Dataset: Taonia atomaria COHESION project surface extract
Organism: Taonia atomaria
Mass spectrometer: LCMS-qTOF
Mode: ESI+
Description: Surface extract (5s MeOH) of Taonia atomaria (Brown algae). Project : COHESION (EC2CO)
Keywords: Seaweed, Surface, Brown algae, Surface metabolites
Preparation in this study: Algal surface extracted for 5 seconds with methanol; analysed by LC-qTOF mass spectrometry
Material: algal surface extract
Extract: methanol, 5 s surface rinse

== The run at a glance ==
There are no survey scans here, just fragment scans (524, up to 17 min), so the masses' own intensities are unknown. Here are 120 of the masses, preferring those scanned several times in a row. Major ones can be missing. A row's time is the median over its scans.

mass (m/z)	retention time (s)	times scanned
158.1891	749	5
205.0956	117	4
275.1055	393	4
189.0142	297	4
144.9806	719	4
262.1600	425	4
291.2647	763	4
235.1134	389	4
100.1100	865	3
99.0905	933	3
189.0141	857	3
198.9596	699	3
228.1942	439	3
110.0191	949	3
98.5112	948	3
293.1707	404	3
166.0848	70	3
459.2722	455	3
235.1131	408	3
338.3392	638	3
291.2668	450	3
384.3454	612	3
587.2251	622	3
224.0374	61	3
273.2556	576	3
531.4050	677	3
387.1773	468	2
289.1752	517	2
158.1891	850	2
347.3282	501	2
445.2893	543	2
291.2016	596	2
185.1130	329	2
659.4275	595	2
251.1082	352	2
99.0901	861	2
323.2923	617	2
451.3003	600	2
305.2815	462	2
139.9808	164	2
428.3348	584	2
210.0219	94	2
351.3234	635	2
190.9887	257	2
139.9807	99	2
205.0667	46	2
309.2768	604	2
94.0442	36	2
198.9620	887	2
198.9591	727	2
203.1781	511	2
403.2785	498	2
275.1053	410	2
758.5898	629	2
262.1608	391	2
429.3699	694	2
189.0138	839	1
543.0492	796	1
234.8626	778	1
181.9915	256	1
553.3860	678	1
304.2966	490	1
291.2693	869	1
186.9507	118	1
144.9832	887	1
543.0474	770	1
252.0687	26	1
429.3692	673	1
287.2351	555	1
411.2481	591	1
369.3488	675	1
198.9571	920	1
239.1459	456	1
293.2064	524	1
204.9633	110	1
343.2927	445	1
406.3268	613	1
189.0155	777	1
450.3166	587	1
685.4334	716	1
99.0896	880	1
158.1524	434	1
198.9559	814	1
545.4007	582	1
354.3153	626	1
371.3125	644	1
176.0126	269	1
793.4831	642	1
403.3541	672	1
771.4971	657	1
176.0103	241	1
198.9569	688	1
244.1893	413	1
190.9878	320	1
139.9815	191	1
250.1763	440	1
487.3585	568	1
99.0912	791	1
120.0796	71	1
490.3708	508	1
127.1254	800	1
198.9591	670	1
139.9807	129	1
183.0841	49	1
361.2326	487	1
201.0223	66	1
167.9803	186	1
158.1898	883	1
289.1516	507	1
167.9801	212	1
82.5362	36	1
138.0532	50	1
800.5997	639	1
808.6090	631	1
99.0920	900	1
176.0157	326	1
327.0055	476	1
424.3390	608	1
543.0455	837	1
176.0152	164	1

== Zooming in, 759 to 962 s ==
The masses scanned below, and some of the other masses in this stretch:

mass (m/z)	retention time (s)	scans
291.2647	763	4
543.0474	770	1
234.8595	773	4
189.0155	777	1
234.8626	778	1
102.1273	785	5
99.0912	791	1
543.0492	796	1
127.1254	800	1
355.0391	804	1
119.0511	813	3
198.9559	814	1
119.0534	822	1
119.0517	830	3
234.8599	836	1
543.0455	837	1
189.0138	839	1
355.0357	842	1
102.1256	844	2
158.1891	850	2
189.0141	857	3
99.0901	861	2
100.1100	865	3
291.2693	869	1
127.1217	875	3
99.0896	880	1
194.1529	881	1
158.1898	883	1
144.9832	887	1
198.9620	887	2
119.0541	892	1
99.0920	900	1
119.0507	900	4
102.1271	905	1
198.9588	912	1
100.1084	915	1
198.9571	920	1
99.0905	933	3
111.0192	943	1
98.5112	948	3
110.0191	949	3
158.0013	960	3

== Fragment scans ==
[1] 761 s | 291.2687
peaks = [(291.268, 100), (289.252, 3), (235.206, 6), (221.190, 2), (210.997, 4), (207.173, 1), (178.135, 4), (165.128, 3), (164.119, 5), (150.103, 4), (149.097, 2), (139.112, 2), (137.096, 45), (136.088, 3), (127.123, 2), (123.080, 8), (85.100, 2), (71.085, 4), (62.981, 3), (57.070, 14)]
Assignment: Low-mass fragments fit 165.128 C11H17O+, 71.085 C5H11+, 57.070 C4H9+.

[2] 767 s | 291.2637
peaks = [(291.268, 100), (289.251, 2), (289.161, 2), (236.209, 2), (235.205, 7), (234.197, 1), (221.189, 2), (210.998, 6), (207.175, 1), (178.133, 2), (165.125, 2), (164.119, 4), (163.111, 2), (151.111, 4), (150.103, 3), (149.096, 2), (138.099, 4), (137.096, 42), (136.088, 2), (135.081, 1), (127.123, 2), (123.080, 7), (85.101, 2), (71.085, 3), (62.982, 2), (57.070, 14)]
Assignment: Best ion formula, uncertain: C20H35O+.
Assigned peaks:
m/z 57.070 C4H9+
m/z 71.085 C5H11+
m/z 85.101 C6H13+
m/z 123.080 C8H11O+
m/z 137.096 C9H13O+
m/z 151.111 C10H15O+
m/z 164.119 C11H16O+•
m/z 235.205 C16H27O+
m/z 291.268 C20H35O+ precursor

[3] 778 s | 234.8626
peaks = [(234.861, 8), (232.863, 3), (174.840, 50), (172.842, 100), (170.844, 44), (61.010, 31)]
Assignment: Reads as inorganic or metal-containing ion.

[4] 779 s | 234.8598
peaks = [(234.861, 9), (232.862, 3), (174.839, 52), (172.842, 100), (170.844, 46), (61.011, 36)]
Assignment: Reads as inorganic or metal-containing ion.

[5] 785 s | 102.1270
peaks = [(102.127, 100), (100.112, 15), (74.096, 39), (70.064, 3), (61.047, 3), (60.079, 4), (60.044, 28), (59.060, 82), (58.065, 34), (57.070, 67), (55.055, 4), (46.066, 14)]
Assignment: Ion C6H16N+, likely [M+H]+ of C6H15N; structure open.
Assigned peaks:
m/z 46.066 C2H8N+
m/z 55.055 C4H7+
m/z 57.070 C4H9+
m/z 58.065 C3H8N+
m/z 74.096 C4H12N+
m/z 102.127 C6H16N+ precursor

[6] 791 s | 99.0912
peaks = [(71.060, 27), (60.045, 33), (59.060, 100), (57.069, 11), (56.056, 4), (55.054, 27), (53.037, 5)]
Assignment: Ion C5H11N2+, likely [M+H]+ of C5H10N2; structure open.
Assigned peaks:
m/z 55.054 C4H7+
m/z 57.069 C4H9+
m/z 59.060 C2H7N2+
m/z 71.060 C3H7N2+

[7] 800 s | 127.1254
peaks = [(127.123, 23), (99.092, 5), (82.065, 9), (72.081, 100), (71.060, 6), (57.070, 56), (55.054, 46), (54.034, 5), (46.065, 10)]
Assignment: Unassigned.

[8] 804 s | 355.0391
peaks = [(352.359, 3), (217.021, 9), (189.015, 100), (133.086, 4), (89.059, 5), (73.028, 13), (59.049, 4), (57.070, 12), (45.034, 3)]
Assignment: Low-mass fragments fit 89.059 C4H9O2+, 73.028 C3H5O2+, 57.070 C4H9+. Tentative formulas, best first: C14H15N2O5S2+, score 0.45.

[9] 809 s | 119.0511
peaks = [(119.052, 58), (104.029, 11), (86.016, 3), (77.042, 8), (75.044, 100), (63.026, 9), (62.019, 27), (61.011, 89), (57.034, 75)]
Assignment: Composition C5H11OS+; not identified further.
Assigned peaks:
m/z 57.034 C3H5O+
m/z 61.011 C2H5S+
m/z 63.026 C2H7S+
m/z 77.042 C3H9S+
m/z 119.052 C5H11OS+ precursor

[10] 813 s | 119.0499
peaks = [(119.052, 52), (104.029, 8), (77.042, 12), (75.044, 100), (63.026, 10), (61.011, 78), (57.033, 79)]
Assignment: Ion C5H11OS+, likely [M+H]+ of C5H10OS; structure open.
Assigned peaks:
m/z 57.033 C3H5O+
m/z 61.011 C2H5S+
m/z 63.026 C2H7S+
m/z 77.042 C3H9S+
m/z 119.052 C5H11OS+ precursor

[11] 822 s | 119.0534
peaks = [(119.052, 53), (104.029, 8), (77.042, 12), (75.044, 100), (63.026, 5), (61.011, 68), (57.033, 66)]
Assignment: Ion C5H11OS+, likely [M+H]+ of C5H10OS; structure open.
Assigned peaks:
m/z 57.033 C3H5O+
m/z 61.011 C2H5S+
m/z 63.026 C2H7S+
m/z 77.042 C3H9S+
m/z 119.052 C5H11OS+ precursor

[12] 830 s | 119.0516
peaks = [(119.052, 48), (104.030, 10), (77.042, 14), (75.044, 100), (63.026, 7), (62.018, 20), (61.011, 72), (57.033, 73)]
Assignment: Composition C5H11OS+; not identified further. Class: Organooxygen compounds.
Assigned peaks:
m/z 57.033 C3H5O+
m/z 61.011 C2H5S+
m/z 63.026 C2H7S+
m/z 77.042 C3H9S+
m/z 119.052 C5H11OS+ precursor

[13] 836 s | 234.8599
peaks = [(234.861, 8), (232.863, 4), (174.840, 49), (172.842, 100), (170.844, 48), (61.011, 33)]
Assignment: Reads as inorganic or metal-containing ion.

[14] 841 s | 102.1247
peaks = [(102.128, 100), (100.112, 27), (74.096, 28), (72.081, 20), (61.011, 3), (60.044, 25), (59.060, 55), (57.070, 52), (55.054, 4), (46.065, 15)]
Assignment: Ion C6H16N+, likely [M+H]+ of C6H15N; structure open.
Candidates for C6H15N [M+H]+, with the chance of each:
0.16 Triethylamine, CCN(CC)CC
0.16 N,N-dimethylbutylamine, CCCCN(C)C
0.68 not listed
Assigned peaks:
m/z 46.065 C2H8N+
m/z 55.054 C4H7+
m/z 57.070 C4H9+
m/z 72.081 C4H10N+
m/z 74.096 C4H12N+
m/z 102.128 C6H16N+ precursor

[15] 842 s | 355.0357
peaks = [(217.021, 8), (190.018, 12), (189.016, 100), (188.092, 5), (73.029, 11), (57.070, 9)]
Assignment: Low-mass fragments fit 73.029 C3H5O2+, 57.070 C4H9+.

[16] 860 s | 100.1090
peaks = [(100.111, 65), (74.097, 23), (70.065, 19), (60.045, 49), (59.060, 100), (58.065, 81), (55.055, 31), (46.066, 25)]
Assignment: Not annotated.

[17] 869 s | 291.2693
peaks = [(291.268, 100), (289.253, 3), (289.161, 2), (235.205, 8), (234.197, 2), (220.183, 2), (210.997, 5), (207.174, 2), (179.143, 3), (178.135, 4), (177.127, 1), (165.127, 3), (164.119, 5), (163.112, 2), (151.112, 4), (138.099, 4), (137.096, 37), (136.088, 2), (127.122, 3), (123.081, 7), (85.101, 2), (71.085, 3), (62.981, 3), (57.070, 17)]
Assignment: Low-mass fragments fit 163.112 C11H15O+, 151.112 C10H15O+, 123.081 C8H11O+, 71.085 C5H11+, 57.070 C4H9+.

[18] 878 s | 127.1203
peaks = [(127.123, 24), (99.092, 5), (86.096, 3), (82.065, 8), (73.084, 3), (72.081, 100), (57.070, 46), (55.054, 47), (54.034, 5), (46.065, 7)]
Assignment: Low-mass fragments fit 46.065 C2H8N+.

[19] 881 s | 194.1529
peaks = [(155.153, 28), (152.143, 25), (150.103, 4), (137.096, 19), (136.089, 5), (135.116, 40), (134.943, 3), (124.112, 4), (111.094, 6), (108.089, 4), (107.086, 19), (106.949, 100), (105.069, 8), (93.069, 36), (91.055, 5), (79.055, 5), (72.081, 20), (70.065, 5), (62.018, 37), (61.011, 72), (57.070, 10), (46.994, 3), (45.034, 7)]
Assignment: Ion C12H20NO+, likely [M+H]+ of C12H19NO; structure open. Some main peaks are unassigned, so the spectrum may be mixed.

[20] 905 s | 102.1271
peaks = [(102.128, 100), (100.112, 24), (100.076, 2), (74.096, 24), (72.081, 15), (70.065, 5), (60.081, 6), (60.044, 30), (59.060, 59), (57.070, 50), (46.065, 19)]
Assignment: Ion C6H16N+, likely [M+H]+ of C6H15N; structure open.
Candidates for C6H15N [M+H]+, with the chance of each:
0.36 N,N-dimethylbutylamine, CCCCN(C)C
0.11 Triethylamine, CCN(CC)CC
0.04 hexylamine, CCCCCCN
0.49 not listed
Assigned peaks:
m/z 46.065 C2H8N+
m/z 57.070 C4H9+
m/z 60.081 C3H10N+
m/z 72.081 C4H10N+
m/z 74.096 C4H12N+
m/z 102.128 C6H16N+ precursor

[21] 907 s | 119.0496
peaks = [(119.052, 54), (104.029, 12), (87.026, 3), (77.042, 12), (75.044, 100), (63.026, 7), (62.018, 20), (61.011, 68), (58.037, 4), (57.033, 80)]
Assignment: Ion C5H11OS+, likely [M+H]+ of C5H10OS; structure open.
Assigned peaks:
m/z 57.033 C3H5O+
m/z 61.011 C2H5S+
m/z 63.026 C2H7S+
m/z 77.042 C3H9S+
m/z 119.052 C5H11OS+ precursor

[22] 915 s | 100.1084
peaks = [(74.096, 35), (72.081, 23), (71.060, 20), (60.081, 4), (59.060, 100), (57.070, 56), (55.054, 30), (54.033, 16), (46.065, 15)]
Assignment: No annotation.

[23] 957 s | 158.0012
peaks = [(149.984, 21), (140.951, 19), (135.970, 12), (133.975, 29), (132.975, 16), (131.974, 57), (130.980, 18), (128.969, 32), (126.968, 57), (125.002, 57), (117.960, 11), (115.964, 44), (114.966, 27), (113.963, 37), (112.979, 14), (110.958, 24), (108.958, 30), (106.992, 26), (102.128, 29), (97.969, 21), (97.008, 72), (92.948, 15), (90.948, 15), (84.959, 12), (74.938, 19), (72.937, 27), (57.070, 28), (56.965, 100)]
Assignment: Reads as inorganic or metal-containing ion.

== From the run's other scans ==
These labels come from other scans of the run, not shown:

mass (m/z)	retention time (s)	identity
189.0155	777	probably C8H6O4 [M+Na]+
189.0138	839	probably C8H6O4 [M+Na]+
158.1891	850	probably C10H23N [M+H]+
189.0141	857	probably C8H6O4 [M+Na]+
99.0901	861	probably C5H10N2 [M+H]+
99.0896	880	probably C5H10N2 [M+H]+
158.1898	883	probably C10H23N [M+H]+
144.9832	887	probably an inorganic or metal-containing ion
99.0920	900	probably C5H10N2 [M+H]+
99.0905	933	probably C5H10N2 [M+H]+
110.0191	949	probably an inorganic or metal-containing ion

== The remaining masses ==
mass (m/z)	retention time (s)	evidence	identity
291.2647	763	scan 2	tentatively C20H35O+
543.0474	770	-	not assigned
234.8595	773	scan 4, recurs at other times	probably an inorganic or metal-containing ion (perhaps background, or a peak's tail)
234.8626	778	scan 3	probably an inorganic or metal-containing ion
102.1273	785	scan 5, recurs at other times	probably C6H15N [M+H]+ (perhaps background, or a peak's tail)
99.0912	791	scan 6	probably C5H10N2 [M+H]+
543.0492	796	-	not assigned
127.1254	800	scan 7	not assigned
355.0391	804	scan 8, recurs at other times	not assigned (perhaps background, or a peak's tail)
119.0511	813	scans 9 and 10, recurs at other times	probably C5H10OS [M+H]+ (perhaps background, or a peak's tail)
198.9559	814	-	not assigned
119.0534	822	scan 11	probably C5H10OS [M+H]+
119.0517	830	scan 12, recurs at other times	C5H11OS+ (perhaps background, or a peak's tail)
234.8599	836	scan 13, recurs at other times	probably an inorganic or metal-containing ion (perhaps background, or a peak's tail)
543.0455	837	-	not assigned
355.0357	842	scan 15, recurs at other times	not assigned (perhaps background, or a peak's tail)
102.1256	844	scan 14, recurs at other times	probably C6H15N [M+H]+ (perhaps background, or a peak's tail)
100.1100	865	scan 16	not assigned
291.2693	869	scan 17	not assigned
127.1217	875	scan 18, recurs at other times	not assigned (perhaps background, or a peak's tail)
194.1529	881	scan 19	probably C12H19NO [M+H]+ (the spectrum may be mixed)
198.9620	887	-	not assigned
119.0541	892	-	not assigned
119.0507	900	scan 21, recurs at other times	probably C5H10OS [M+H]+ (perhaps background, or a peak's tail)
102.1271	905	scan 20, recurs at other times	probably C6H15N [M+H]+ (perhaps background, or a peak's tail)
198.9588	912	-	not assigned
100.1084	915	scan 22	not assigned
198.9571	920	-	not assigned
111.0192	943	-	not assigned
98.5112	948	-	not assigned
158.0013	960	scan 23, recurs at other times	probably an inorganic or metal-containing ion (perhaps background, or a peak's tail)